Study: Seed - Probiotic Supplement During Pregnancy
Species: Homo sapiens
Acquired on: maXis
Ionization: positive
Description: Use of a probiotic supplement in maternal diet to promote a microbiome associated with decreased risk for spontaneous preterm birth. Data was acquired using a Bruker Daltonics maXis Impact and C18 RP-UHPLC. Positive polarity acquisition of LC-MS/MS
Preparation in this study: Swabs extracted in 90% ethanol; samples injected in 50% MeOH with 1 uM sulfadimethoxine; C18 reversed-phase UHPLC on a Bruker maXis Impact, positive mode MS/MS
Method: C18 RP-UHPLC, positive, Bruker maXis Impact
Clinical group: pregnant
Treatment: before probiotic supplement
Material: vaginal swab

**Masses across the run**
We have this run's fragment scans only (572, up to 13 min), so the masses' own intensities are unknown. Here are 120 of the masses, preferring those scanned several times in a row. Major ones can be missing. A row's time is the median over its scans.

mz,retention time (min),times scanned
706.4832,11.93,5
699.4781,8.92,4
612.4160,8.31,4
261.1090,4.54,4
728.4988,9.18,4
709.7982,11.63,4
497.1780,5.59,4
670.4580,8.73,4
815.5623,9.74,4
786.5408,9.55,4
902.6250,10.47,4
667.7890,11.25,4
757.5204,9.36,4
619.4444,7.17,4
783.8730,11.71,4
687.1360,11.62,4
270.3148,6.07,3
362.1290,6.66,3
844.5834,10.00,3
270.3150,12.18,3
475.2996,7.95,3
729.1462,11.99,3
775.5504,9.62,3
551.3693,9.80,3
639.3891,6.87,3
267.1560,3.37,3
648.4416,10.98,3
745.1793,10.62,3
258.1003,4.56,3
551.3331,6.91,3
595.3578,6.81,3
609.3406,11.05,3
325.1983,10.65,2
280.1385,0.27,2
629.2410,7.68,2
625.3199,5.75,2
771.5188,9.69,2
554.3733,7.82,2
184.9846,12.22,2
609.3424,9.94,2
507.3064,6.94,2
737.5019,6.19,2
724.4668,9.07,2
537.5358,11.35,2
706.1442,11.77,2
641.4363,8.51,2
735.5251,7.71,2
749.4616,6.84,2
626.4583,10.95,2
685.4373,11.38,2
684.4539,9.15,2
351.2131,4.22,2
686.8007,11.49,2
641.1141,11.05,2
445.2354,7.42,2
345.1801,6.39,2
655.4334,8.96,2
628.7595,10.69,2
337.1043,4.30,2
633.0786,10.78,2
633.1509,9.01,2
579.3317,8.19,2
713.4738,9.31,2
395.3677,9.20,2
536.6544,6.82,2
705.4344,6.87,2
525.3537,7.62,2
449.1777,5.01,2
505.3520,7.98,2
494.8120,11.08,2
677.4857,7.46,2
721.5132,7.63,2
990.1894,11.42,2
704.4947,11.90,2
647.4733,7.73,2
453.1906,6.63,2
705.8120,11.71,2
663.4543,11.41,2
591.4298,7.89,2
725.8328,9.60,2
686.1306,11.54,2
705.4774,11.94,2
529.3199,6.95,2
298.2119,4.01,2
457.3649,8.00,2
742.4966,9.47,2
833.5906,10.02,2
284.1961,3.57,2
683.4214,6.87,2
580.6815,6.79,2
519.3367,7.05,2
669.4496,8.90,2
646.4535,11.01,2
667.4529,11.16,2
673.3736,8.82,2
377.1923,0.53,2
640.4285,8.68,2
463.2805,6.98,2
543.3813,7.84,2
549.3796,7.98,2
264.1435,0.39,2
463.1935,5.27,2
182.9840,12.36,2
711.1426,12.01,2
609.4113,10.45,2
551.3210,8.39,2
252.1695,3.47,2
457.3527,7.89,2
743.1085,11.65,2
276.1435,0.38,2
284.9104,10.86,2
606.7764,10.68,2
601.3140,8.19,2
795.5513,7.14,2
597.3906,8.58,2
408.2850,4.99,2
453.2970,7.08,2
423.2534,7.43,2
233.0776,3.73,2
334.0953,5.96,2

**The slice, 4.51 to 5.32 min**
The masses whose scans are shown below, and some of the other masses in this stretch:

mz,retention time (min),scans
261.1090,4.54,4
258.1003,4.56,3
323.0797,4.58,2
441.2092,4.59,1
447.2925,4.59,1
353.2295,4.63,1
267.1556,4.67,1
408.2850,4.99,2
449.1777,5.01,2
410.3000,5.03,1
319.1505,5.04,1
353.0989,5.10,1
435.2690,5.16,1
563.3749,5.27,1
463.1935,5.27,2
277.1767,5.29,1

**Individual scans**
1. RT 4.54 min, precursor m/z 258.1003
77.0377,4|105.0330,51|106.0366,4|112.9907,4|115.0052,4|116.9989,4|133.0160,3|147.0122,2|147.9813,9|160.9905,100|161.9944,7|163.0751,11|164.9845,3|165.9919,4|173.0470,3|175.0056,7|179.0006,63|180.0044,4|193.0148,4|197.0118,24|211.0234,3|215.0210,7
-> Likely metal adduct ion. (p = 0.55)

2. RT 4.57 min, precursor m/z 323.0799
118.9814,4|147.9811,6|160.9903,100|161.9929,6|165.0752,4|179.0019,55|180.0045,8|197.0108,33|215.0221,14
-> Likely metal adduct ion. (p = 0.71)

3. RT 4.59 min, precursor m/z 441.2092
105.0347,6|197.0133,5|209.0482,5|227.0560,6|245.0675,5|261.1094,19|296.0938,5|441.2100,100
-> Ion C20H34NaO9+, likely [M+Na]+ of C20H34O9; structure open. This scan alone may not settle the call. (p = 0.85).
Peak formulas, by exact mass:
  105.0347 C7H5O+
  227.0560 C10H11O6+
  245.0675 C10H13O7+
  261.1094 C13H18NaO4+
  441.2100 C20H34NaO9+ (precursor)

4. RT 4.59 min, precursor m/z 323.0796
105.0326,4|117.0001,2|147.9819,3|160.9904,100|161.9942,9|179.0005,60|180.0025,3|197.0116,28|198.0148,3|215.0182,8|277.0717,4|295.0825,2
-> Likely metal adduct ion. (p = 0.71)

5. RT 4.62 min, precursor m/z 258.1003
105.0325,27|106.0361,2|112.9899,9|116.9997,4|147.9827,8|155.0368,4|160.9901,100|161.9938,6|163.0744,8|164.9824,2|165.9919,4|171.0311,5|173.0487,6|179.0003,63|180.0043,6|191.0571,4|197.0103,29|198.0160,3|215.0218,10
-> Likely metal adduct ion. (p = 0.55)

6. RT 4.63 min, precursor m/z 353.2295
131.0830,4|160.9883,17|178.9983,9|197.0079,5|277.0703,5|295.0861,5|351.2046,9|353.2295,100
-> Tentative composition C18H34NaO5+.

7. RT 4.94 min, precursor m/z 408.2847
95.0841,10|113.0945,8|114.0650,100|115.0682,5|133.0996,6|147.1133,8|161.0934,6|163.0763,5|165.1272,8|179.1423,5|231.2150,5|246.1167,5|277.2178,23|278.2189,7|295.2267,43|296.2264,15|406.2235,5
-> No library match. Ranked ion formulas (unconfirmed): C22H38N3O4+ 0.17.

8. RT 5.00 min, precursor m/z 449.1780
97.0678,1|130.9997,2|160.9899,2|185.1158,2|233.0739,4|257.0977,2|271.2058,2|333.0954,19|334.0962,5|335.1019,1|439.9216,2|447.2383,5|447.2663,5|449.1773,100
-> Tentative composition C21H30NaO9+. This scan alone may not settle the call. (p = 0.72).
Peak formulas, by exact mass:
  257.0977 C10H18NaO6+
  333.0954 C15H18NaO7+
  449.1773 C21H30NaO9+ (precursor)

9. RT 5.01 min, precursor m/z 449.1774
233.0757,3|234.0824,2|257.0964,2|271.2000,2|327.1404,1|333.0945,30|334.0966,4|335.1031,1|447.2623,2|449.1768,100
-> Tentative composition C21H30NaO9+. This scan alone may not settle the call. (p = 0.71).
Peak formulas, by exact mass:
  333.0945 C15H18NaO7+
  449.1768 C21H30NaO9+ (precursor)

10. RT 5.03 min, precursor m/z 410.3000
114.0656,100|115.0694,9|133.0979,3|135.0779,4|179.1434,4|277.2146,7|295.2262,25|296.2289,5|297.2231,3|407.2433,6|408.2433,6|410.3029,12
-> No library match. Ranked ion formulas (unconfirmed): C22H40N3O4+ 0.18.

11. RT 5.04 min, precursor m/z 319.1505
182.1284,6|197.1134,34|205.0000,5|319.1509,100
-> Tentative composition C16H24NaO5+. (p = 0.54).
Peak formulas, by exact mass:
  197.1134 C9H18NaO3+
  319.1509 C16H24NaO5+ (precursor)

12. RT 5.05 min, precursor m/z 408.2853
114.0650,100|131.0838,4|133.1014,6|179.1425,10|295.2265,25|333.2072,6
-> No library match. Ranked ion formulas (unconfirmed): C22H38N3O4+ 0.35.

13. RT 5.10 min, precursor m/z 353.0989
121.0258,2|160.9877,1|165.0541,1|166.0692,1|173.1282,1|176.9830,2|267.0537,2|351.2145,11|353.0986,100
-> Tentative composition C18H18NaO6+. This scan alone may not settle the call.

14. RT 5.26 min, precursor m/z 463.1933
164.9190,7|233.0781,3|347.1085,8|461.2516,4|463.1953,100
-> The ion is C22H32NaO9+. This scan alone may not settle the call.

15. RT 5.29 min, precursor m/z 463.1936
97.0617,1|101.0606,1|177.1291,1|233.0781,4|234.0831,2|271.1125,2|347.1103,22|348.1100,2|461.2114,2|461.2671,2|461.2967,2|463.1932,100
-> Ion C22H32NaO9+, likely [M+Na]+ of C22H32O9; structure open. (p = 0.86).
Peak formulas, by exact mass:
  97.0617 C4H10NaO+
  101.0606 C5H9O2+
  177.1291 C12H17O+
  233.0781 C11H14NaO4+
  271.1125 C11H20NaO6+
  347.1103 C16H20NaO7+
  463.1932 C22H32NaO9+ (precursor)

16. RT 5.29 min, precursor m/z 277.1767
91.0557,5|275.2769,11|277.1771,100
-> Tentative composition C15H26NaO3+. This scan alone may not settle the call.

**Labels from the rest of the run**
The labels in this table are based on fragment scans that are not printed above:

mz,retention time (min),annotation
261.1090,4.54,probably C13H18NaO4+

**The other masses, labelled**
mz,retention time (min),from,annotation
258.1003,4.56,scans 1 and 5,probably a metal adduct ion
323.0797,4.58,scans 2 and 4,probably a metal adduct ion
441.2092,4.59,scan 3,probably C20H34O9 [M+Na]+
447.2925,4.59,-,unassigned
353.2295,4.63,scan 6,tentatively C18H34NaO5+
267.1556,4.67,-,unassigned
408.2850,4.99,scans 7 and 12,unassigned
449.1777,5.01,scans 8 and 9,tentatively C21H30NaO9+
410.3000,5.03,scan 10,unassigned
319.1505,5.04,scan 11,tentatively C16H24NaO5+
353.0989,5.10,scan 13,tentatively C18H18NaO6+
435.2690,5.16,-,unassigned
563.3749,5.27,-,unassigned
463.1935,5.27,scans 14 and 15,probably C22H32O9 [M+Na]+
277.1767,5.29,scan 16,tentatively C15H26NaO3+